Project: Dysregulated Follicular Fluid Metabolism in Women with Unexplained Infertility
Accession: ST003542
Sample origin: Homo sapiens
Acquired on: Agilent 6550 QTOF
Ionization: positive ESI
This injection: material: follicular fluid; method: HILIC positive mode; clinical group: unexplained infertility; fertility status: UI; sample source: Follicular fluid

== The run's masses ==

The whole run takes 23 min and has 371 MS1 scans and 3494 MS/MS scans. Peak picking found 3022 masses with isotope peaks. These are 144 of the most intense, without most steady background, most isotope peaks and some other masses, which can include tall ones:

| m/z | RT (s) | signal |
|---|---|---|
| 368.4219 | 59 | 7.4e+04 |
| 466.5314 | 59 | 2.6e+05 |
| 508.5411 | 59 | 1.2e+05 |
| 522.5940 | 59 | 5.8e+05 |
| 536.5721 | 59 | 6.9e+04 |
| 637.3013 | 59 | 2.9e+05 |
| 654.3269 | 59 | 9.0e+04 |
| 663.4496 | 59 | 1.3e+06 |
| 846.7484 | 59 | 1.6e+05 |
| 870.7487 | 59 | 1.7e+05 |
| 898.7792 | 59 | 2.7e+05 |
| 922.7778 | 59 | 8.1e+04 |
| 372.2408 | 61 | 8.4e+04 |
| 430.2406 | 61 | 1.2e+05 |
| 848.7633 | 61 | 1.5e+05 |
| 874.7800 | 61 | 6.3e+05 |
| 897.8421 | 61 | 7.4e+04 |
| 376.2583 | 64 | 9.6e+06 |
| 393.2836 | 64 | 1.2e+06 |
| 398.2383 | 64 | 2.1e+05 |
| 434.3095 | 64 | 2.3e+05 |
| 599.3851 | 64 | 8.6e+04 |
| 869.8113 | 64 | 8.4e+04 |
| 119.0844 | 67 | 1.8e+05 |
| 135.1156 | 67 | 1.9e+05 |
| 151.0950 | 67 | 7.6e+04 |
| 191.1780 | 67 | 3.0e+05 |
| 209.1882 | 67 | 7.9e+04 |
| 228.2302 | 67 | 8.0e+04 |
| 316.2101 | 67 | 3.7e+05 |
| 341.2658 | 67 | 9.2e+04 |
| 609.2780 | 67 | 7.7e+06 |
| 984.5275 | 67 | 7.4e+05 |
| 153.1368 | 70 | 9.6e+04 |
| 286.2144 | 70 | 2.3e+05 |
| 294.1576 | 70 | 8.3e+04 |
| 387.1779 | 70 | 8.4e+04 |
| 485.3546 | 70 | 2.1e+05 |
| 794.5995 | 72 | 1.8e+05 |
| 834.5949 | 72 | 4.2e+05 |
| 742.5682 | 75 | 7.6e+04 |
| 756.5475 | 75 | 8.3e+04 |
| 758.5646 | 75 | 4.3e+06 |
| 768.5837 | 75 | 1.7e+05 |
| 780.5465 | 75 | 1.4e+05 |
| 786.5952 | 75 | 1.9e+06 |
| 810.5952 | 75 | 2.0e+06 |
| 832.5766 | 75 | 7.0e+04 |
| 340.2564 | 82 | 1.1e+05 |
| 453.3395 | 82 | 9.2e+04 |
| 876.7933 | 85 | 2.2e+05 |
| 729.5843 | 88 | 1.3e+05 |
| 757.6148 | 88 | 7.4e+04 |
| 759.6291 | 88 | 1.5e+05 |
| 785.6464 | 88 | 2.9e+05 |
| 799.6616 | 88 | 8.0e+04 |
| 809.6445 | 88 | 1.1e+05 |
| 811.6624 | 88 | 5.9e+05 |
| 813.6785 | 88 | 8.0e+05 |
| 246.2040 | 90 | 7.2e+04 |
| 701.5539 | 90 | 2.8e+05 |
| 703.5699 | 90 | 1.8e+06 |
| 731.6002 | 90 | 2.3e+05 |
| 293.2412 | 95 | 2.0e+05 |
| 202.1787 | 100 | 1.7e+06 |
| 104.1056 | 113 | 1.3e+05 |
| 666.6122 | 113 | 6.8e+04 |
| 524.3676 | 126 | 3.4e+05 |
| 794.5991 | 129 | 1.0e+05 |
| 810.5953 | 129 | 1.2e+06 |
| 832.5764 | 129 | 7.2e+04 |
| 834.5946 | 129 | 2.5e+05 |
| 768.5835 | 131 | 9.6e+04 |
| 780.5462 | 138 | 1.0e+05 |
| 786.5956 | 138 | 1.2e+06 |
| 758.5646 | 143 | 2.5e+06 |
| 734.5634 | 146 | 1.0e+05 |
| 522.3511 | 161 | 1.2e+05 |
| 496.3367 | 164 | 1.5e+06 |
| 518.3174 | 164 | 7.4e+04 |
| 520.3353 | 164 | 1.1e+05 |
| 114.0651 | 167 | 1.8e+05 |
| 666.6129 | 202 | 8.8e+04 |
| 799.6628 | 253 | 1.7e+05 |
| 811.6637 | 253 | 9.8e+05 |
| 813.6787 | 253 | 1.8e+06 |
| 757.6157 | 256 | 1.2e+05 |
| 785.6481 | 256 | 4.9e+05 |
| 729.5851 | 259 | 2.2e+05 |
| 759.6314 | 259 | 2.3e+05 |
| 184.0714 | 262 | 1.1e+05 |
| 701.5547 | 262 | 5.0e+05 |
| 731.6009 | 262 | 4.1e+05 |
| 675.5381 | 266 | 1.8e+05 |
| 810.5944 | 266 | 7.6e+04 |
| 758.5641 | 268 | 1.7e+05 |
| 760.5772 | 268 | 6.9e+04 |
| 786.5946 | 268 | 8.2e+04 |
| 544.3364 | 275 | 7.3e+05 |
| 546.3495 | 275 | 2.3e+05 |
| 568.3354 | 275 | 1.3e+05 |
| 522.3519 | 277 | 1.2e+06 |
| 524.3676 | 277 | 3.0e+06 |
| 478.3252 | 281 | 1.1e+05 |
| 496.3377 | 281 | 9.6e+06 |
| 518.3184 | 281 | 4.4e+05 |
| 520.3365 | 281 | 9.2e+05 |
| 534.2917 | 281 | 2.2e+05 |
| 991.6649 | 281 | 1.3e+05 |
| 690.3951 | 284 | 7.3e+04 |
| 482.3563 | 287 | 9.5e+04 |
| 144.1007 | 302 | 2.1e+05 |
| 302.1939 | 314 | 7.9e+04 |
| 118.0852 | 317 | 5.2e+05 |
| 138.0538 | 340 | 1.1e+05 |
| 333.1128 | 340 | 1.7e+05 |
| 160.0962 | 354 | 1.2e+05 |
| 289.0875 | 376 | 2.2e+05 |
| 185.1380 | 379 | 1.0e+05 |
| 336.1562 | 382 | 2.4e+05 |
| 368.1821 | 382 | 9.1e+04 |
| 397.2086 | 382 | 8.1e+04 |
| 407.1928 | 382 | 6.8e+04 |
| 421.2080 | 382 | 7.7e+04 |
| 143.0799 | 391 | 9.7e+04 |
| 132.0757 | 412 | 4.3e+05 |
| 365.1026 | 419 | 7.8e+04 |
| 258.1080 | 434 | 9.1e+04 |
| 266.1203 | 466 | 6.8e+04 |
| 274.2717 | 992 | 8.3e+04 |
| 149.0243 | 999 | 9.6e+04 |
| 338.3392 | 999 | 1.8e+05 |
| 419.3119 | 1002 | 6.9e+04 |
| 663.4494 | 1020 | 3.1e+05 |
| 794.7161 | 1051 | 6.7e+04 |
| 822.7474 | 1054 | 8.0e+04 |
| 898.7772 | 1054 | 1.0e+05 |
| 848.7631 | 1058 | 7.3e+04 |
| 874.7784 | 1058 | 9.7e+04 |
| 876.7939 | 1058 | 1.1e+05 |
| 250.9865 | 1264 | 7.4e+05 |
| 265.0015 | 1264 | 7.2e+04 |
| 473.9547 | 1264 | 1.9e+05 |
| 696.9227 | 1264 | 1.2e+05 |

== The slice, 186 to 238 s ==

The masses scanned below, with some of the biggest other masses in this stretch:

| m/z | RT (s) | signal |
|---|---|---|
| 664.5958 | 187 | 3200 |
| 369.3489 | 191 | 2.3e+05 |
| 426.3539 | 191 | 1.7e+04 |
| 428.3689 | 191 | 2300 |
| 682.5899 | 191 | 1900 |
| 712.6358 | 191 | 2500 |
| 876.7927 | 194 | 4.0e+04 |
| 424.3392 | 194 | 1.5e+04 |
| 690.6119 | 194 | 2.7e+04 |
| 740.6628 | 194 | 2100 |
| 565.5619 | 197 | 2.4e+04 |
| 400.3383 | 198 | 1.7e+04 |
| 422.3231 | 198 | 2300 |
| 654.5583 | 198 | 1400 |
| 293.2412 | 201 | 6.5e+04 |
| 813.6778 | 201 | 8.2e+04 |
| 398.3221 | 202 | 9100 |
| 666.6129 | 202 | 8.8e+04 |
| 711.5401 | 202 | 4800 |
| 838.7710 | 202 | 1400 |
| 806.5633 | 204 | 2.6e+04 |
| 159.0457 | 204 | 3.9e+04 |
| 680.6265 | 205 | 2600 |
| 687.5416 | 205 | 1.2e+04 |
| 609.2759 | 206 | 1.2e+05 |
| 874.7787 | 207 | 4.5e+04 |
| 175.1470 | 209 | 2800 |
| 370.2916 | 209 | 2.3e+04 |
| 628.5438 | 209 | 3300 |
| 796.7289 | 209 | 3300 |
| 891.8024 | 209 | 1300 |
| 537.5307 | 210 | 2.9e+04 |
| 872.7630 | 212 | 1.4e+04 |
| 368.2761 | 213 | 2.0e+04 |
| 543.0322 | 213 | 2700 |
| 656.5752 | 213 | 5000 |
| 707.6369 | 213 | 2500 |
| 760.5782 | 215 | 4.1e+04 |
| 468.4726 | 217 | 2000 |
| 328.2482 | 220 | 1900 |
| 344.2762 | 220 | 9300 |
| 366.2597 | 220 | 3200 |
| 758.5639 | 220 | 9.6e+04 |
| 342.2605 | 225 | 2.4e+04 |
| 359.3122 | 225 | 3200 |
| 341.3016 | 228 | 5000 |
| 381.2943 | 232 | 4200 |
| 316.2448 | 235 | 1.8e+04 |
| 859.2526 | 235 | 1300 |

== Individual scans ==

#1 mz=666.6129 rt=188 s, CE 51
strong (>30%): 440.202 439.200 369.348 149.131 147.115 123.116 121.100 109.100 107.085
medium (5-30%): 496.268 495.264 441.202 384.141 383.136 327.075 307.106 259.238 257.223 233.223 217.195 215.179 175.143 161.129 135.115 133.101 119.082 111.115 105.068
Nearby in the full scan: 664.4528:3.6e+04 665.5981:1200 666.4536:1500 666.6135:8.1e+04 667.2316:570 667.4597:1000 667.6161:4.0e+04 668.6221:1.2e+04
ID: Ion C45H80NO2+, likely [M+NH4]+ of C45H76O2; structure open. Class: Steroids and steroid derivatives.
Fragment ions:
- 105.068: C8H9+
- 107.085: C8H11+
- 109.100: C8H13+
- 111.115: C8H15+
- 121.100: C9H13+
- 123.116: C9H15+
- 133.101: C10H13+
- 135.115: C10H15+
- 147.115: C11H15+
- 149.131: C11H17+
- 257.223: C19H29+
- 369.348: C27H45+

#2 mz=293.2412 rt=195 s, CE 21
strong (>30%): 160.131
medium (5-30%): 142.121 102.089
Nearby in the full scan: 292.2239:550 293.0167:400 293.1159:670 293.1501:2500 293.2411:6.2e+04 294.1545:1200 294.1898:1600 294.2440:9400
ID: [M+H]+ of C14H32N2O4; best candidate, uncertain: Edetol, CC(O)CN(CCN(CC(C)O)CC(C)O)CC(C)O. Class: Organonitrogen compounds.
Structure candidates for C14H32N2O4 [M+H]+, most likely first:
- Edetol, CC(O)CN(CCN(CC(C)O)CC(C)O)CC(C)O (0.53)
- none of these (0.47)
Fragment ions:
- 142.121: C8H16NO+
- 160.131: C8H18NO2+ loss of C6H15NO2

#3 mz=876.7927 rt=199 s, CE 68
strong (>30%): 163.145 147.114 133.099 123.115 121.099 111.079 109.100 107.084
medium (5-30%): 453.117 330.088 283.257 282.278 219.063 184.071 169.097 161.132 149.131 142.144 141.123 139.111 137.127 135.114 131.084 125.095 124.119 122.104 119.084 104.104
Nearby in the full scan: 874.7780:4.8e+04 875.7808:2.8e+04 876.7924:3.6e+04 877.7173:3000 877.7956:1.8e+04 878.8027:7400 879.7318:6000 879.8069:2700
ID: Ion formula probably C55H106NO6+.
Fragment ions:
- 107.084: C8H11+
- 109.100: C8H13+
- 111.079: C7H11O+
- 119.084: C9H11+
- 121.099: C9H13+
- 123.115: C9H15+
- 125.095: C8H13O+
- 131.084: C10H11+
- 133.099: C10H13+
- 139.111: C9H15O+
- 147.114: C11H15+
- 149.131: C11H17+
- 219.063: C12H11O4+

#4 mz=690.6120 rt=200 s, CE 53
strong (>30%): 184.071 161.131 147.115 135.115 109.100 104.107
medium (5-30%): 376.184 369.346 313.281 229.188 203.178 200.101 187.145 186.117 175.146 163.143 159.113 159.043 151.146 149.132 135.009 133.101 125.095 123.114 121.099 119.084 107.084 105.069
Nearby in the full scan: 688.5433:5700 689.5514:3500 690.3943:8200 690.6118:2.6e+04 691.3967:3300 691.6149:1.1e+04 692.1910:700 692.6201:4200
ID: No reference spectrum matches. No formula scored well. By mass alone: 161.131 C12H17+, 151.146 C11H19+, 147.115 C11H15+, 135.115 C10H15+, 125.095 C8H13O+, 119.084 C9H11+, 109.100 C8H13+, 105.069 C8H9+.

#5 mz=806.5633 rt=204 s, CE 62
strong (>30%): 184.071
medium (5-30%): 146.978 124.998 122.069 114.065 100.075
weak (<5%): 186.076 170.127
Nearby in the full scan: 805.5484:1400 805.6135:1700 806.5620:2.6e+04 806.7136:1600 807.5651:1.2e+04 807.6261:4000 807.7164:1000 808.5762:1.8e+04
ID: Ion C46H81NO8P+, likely [M+H]+ of C46H80NO8P; structure open. Class: Glycerophospholipids.
Fragment ions:
- 100.075: C5H10NO+
- 124.998: C2H6O4P+
- 184.071: C5H15NO4P+

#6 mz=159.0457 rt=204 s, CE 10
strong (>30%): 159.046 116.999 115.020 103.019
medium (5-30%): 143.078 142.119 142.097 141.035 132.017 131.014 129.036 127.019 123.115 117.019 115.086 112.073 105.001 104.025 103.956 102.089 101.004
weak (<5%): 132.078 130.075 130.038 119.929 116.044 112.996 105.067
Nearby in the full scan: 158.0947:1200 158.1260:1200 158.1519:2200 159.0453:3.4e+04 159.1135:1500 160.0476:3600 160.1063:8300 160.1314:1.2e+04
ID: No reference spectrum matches. No formula scored well. Mass differences fit H2O to 141.035, C2H4 to 131.014, CH4O to 127.019, C3H6 to 116.999.

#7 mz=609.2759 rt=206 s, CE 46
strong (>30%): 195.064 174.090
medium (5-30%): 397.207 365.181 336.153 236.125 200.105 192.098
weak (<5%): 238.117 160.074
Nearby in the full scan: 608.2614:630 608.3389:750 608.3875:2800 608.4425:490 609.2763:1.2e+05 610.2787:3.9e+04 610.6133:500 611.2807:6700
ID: Level 3: C33H40N2O9 | [M+H]+ | Reserpine or isomer | COC(=O)C1C2CC3c4[nH]c5cc(OC)ccc5c4CCN3CC2CC(OC(=O)c2cc(OC)c(OC)c(OC)c2)C1OC. (Alkaloids and derivatives > Yohimbine alkaloids).
Fragment ions:
- 160.074: C10H10NO+
- 174.090: C11H12NO+
- 195.064: C10H11O4+
- 200.105: C13H14NO+
- 236.125: C13H18NO3+
- 365.181: C22H25N2O3+

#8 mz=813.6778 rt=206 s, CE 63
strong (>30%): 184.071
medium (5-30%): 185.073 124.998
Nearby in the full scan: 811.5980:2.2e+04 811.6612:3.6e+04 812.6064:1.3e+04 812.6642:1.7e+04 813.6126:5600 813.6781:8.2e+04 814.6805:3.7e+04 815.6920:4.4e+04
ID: Level 3: SM 42:2;O2 | C47H93N2O6P | [M+H]+.
Fragment ions:
- 124.998: C2H6O4P+
- 184.071: C5H15NO4P+

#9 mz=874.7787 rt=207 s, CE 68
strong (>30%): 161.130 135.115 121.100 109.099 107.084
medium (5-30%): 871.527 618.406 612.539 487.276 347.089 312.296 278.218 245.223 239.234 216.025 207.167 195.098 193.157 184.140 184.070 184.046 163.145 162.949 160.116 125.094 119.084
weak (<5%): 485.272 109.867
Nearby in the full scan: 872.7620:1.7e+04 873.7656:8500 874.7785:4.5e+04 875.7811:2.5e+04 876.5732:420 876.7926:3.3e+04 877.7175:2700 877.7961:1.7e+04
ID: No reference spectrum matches. No formula scored well. By mass alone: 135.115 C10H15+, 121.100 C9H13+, 119.084 C9H11+, 107.084 C8H11+.

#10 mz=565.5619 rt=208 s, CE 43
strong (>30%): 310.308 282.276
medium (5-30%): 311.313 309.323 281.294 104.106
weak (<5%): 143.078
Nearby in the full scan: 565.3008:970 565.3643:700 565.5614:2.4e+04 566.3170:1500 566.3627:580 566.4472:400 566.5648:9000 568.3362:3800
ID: [M+H]+ of C36H72N2O2; a weak lead is N-[2-(hexadecanoylamino)ethyl]octadecanamide, CCCCCCCCCCCCCCCCCC(=O)NCCNC(=O)CCCCCCCCCCCCCCC or something close to it. Class: Fatty Acyls.
Structure candidates for C36H72N2O2 [M+H]+, most likely first:
- N-[2-(hexadecanoylamino)ethyl]octadecanamide, CCCCCCCCCCCCCCCCCC(=O)NCCNC(=O)CCCCCCCCCCCCCCC (0.43)
- none of these (0.57)
Fragment ions:
- 104.106: C5H14NO+
- 282.276: C18H36NO+
- 309.323: C20H41N2+
- 310.308: C20H40NO+

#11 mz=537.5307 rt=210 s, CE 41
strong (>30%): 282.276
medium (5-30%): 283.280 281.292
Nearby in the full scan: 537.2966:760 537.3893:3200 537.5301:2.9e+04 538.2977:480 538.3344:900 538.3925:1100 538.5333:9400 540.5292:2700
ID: The ion is C34H69N2O2+. This scan alone may not settle the call.
Fragment ions:
- 281.292: C18H37N2+
- 282.276: C18H36NO+

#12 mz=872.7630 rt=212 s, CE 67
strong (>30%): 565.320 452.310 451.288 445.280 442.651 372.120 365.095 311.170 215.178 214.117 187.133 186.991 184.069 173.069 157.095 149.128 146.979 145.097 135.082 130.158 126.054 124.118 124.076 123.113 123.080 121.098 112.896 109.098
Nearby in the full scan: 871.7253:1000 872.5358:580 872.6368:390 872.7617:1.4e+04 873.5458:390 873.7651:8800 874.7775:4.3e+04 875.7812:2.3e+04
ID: Ion formula probably C55H102NO6+.

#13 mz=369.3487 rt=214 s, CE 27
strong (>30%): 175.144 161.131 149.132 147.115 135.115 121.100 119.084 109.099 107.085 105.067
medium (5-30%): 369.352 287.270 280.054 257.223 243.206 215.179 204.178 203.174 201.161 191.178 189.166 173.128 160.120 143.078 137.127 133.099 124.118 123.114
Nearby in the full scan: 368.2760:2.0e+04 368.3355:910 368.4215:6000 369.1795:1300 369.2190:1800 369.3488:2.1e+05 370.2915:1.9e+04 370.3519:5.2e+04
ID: The ion is C27H45+.
Fragment ions:
- 107.085: C8H11+
- 109.099: C8H13+
- 119.084: C9H11+
- 121.100: C9H13+
- 133.099: C10H13+
- 135.115: C10H15+
- 147.115: C11H15+
- 149.132: C11H17+
- 161.131: C12H17+
- 191.178: C14H23+ loss of C13H22
- 201.161: C15H21+ loss of C12H24
- 257.223: C19H29+ loss of C8H16
- 287.270: C21H35+ loss of C6H10
- 369.352: C27H45+ precursor

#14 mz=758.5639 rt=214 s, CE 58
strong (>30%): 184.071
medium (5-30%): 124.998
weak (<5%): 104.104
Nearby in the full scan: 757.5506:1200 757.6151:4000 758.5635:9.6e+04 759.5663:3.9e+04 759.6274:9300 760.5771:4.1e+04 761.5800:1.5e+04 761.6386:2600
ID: Lipid: PC 34:2 (C42H80NO8P, [M+H]+). Sum composition; the individual chains are not resolved.
Fragment ions:
- 124.998: C2H6O4P+
- 184.071: C5H15NO4P+

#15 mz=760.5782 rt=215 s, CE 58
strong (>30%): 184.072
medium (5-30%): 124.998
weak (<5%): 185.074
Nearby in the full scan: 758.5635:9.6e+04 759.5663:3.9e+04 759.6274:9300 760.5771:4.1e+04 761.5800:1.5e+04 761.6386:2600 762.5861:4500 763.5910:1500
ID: Fragments are those of a phosphatidylcholine. Mass fits PC 34:1, C42H82NO8P, as [M+H]+. Only the total of carbons and double bonds is known.
Fragment ions:
- 124.998: C2H6O4P+
- 184.072: C5H15NO4P+

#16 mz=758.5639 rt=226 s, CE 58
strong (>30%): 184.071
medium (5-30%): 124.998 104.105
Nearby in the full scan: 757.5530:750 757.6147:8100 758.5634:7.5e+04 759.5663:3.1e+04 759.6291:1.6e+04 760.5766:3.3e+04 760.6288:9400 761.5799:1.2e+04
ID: [M+H]+ of PC 34:2, C42H80NO8P (rule-based lipid annotation).
Fragment ions:
- 104.105: C5H14NO+
- 124.998: C2H6O4P+
- 184.071: C5H15NO4P+

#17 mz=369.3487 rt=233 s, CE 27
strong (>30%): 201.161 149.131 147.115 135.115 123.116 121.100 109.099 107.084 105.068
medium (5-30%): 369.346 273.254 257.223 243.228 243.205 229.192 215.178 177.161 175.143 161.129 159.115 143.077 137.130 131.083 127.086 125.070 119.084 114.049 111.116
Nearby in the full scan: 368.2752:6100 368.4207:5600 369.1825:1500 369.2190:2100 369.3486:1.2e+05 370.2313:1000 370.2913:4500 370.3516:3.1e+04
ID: The ion is C27H45+. Class: Steroids and steroid derivatives.
Structure candidates, most likely first:
- CC(C)CCCC(C)C1CCC2C1(C)CCC1C3(C)CCC(O)CC3CCC12O as [M+H-2H2O]+ (0.06)
- 5beta-cholestane-3alpha,7alpha-diol, CC(C)CCCC(C)C1CCC2C3C(O)CC4CC(O)CCC4(C)C3CCC12C as [M+H-2H2O]+ (0.04)
- 5alpha-cholest-7-en-3beta-ol, CC(C)CCCC(C)C1CCC2C3=CCC4CC(O)CCC4(C)C3CCC21C as [M+H-H2O]+ (0.03)
- none of these (0.87)
Fragment ions:
- 107.084: C8H11+
- 109.099: C8H13+
- 111.116: C8H15+
- 119.084: C9H11+
- 121.100: C9H13+
- 123.116: C9H15+
- 135.115: C10H15+
- 147.115: C11H15+
- 149.131: C11H17+
- 159.115: C12H15+
- 177.161: C13H21+ loss of C14H24
- 201.161: C15H21+ loss of C12H24
- 229.192: C17H25+ loss of C10H20
- 257.223: C19H29+ loss of C8H16
- 273.254: C20H33+ loss of C7H12
- 369.346: C27H45+ precursor

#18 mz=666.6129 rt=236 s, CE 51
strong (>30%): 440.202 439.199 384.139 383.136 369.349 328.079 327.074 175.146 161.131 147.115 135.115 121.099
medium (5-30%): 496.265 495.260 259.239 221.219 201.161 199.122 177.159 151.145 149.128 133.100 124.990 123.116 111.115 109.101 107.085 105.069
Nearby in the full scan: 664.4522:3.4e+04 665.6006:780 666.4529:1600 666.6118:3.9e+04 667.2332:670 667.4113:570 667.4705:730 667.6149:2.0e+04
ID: Ion formula probably C45H80NO2+.

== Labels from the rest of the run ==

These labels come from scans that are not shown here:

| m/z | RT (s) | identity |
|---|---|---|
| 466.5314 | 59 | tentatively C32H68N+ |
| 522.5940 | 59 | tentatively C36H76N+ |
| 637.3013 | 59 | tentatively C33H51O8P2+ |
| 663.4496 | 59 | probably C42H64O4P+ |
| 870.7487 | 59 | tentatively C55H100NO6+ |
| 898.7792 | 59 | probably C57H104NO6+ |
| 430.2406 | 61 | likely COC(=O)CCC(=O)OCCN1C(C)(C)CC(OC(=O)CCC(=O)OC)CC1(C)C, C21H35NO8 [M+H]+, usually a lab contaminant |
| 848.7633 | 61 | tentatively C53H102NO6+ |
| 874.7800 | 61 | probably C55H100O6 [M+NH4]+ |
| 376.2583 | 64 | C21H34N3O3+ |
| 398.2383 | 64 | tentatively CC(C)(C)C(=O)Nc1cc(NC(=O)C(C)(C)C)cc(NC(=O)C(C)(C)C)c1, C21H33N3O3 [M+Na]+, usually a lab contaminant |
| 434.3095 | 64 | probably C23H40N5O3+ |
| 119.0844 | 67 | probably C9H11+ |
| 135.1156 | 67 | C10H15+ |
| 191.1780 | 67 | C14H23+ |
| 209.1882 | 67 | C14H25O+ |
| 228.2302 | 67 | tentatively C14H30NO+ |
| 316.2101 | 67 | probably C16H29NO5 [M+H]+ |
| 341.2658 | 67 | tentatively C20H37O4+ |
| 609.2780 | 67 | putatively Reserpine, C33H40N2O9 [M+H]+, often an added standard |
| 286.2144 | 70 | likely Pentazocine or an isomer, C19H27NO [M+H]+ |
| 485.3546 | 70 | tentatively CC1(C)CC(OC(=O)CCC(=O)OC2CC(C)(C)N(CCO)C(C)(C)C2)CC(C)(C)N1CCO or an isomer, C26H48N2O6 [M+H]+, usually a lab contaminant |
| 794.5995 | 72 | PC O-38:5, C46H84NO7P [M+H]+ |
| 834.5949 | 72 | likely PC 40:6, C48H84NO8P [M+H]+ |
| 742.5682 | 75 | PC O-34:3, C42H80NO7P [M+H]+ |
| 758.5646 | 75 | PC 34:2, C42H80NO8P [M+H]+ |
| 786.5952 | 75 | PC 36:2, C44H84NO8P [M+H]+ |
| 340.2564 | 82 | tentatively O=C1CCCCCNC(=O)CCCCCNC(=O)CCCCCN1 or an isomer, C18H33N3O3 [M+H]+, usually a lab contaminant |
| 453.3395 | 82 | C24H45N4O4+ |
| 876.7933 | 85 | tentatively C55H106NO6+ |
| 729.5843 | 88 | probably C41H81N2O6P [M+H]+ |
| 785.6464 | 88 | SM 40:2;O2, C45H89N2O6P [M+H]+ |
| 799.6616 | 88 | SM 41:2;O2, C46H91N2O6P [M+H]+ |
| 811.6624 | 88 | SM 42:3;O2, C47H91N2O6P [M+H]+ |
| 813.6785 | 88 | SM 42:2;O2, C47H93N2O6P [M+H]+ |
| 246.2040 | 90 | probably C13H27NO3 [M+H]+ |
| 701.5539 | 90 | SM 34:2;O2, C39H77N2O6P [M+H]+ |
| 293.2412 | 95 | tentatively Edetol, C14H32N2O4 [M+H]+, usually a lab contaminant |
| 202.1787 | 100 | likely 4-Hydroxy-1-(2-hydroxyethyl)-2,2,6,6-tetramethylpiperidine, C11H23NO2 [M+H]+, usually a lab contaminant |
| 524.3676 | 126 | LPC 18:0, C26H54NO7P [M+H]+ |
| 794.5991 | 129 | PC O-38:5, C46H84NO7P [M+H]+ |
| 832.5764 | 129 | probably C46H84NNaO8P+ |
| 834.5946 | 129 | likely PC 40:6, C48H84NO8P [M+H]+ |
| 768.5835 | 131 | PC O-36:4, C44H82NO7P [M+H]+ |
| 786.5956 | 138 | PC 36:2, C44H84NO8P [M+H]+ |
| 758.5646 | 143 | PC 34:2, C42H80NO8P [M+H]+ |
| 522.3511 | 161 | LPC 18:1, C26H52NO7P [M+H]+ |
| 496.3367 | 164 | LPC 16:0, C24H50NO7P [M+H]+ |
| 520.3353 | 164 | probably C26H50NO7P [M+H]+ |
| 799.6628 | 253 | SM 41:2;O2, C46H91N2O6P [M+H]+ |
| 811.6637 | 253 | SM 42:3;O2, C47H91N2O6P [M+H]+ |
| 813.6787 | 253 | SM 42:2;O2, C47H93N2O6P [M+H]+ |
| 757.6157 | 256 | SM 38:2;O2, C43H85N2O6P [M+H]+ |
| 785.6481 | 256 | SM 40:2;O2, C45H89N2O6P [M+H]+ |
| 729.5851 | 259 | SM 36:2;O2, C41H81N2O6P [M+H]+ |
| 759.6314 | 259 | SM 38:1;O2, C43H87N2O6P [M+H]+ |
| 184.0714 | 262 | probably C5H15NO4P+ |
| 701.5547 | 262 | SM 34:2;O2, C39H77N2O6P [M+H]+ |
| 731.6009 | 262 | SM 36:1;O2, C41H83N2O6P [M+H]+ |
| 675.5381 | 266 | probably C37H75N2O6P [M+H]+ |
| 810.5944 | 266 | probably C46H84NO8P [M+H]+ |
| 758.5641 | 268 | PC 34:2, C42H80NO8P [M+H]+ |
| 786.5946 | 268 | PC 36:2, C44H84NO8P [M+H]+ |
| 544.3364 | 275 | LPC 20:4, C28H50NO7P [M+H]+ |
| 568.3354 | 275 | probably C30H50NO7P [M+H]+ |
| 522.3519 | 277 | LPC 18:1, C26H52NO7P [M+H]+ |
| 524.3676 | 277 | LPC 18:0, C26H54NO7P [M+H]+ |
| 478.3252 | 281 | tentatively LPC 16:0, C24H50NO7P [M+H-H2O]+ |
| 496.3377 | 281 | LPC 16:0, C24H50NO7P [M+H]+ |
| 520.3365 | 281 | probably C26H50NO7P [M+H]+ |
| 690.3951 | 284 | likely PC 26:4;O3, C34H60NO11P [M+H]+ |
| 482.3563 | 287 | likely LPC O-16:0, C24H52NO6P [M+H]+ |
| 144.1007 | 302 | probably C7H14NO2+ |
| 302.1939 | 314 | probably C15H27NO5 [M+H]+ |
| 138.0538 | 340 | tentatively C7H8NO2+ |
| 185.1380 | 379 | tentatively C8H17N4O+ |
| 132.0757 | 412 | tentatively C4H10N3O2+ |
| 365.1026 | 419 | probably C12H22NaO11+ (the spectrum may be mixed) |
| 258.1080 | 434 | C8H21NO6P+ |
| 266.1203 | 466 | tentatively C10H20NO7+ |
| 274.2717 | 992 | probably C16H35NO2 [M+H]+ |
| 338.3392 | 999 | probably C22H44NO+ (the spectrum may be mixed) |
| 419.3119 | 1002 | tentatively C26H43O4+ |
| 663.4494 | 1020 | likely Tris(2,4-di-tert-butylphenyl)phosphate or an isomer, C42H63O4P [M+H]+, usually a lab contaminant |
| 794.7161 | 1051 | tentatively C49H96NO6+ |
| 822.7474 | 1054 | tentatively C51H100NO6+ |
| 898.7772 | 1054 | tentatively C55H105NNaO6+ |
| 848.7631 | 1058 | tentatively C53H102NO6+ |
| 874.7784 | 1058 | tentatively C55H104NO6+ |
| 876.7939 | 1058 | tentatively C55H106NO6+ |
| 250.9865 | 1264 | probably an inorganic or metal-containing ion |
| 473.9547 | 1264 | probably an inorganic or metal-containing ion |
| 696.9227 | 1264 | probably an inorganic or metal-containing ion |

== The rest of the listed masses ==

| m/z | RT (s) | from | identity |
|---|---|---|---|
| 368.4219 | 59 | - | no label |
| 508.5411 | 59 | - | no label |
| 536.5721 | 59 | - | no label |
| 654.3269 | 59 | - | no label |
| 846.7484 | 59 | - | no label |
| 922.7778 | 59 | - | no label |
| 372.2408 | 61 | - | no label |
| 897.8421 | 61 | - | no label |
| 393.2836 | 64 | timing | probably [M+NH4]+ of the molecule that gives 398.2383 (C21H33N3O3), usually a lab contaminant |
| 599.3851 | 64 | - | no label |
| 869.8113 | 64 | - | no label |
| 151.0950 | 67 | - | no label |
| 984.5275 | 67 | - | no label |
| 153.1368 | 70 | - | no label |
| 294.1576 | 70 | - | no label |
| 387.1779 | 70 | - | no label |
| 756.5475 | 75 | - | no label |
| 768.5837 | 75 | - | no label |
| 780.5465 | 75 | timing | probably [M+Na]+ of the molecule that gives 758.5646 (PC 34:2) |
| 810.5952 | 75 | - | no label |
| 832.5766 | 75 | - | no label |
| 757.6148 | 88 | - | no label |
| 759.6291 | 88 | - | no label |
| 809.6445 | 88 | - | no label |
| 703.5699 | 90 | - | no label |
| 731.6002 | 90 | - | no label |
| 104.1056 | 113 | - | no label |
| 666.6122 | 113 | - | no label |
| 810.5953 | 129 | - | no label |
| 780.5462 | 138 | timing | probably [M+Na]+ of the molecule that gives 758.5646 (PC 34:2) |
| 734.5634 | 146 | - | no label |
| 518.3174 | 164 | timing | probably [M+Na]+ of the molecule that gives 496.3367 (LPC 16:0) |
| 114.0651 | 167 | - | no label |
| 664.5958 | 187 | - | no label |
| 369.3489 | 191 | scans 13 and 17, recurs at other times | C27H45+ (perhaps background, or a peak's tail) |
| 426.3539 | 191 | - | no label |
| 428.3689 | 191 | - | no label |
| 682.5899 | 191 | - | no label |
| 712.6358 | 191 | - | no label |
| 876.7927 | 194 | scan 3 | tentatively C55H106NO6+ |
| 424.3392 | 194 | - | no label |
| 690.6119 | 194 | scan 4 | no label |
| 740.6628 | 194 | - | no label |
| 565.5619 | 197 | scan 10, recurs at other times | tentatively N-[2-(hexadecanoylamino)ethyl]octadecanamide or an isomer, C36H72N2O2 [M+H]+, usually a lab contaminant (perhaps background, or a peak's tail) |
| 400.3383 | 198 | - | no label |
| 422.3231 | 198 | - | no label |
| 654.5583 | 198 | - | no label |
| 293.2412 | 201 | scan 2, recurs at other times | tentatively Edetol, C14H32N2O4 [M+H]+, usually a lab contaminant (perhaps background, or a peak's tail) |
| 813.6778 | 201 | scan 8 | SM 42:2;O2, C47H93N2O6P [M+H]+ |
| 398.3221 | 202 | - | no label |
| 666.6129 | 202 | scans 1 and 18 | probably C45H76O2 [M+NH4]+ |
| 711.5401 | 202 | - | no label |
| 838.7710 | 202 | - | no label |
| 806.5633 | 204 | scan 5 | probably C46H80NO8P [M+H]+ |
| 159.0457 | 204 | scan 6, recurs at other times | no label (perhaps background, or a peak's tail) |
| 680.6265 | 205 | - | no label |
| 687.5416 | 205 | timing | probably [M+K]+ of the molecule that gives 666.6129 (C45H76O2) |
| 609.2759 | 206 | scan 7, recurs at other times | tentatively Reserpine or an isomer, C33H40N2O9 [M+H]+, often an added standard (perhaps background, or a peak's tail) |
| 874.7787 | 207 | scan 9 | no label |
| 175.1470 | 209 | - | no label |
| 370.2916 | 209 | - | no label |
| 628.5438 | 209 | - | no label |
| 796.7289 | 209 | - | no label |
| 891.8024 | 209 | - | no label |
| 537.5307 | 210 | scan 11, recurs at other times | probably C34H69N2O2+ (perhaps background, or a peak's tail) |
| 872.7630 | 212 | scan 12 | tentatively C55H102NO6+ |
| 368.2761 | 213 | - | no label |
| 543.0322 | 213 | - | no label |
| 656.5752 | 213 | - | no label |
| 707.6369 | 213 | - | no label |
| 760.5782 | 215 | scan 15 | PC 34:1, C42H82NO8P [M+H]+ |
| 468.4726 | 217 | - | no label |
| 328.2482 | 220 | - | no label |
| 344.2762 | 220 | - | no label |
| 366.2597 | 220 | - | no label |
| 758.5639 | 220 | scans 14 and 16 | PC 34:2, C42H80NO8P [M+H]+ |
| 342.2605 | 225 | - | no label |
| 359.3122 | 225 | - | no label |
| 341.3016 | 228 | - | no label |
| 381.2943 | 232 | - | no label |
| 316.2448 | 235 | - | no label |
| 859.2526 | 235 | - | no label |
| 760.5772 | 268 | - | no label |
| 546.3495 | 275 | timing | probably [M+Na]+ of the molecule that gives 524.3676 (LPC 18:0) |
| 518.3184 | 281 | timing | probably [M+Na]+ of the molecule that gives 496.3377 (LPC 16:0) |
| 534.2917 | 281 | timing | probably [M+K]+ of the molecule that gives 496.3377 (LPC 16:0) |
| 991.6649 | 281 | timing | probably [2M+H]+ of the molecule that gives 496.3377 (LPC 16:0) |
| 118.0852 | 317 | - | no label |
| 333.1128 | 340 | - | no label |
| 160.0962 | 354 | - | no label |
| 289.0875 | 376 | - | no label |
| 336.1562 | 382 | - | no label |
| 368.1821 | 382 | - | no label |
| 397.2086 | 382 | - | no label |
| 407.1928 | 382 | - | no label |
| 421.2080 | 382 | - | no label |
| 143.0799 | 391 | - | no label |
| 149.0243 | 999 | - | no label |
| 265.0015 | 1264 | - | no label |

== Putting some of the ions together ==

- At 64 s, 2 masses probably come from one molecule, tentatively CC(C)(C)C(=O)Nc1cc(NC(=O)C(C)(C)C)cc(NC(=O)C(C)(C)C)c1 (C21H33N3O3), usually a lab contaminant: 398.2383 [M+Na]+ and 393.2836 [M+NH4]+.
- At 75 s, 2 masses probably come from one molecule, PC 34:2 (C42H80NO8P): 758.5646 [M+H]+ and 780.5465 [M+Na]+.
- At 143 s, 2 masses probably come from one molecule, PC 34:2 (C42H80NO8P): 758.5646 [M+H]+ and 780.5462 [M+Na]+.
- At 164 s, 2 masses probably come from one molecule, LPC 16:0 (C24H50NO7P): 496.3367 [M+H]+ and 518.3174 [M+Na]+.
- At 202 s, 2 masses probably come from one molecule, C45H76O2: 666.6129 [M+NH4]+ and 687.5416 [M+K]+.
- At 277 s, 2 masses probably come from one molecule, LPC 18:0 (C26H54NO7P): 524.3676 [M+H]+ and 546.3495 [M+Na]+.
- At 281 s, 4 masses probably come from one molecule, LPC 16:0 (C24H50NO7P): 496.3377 [M+H]+, 518.3184 [M+Na]+, 534.2917 [M+K]+ and 991.6649 [2M+H]+.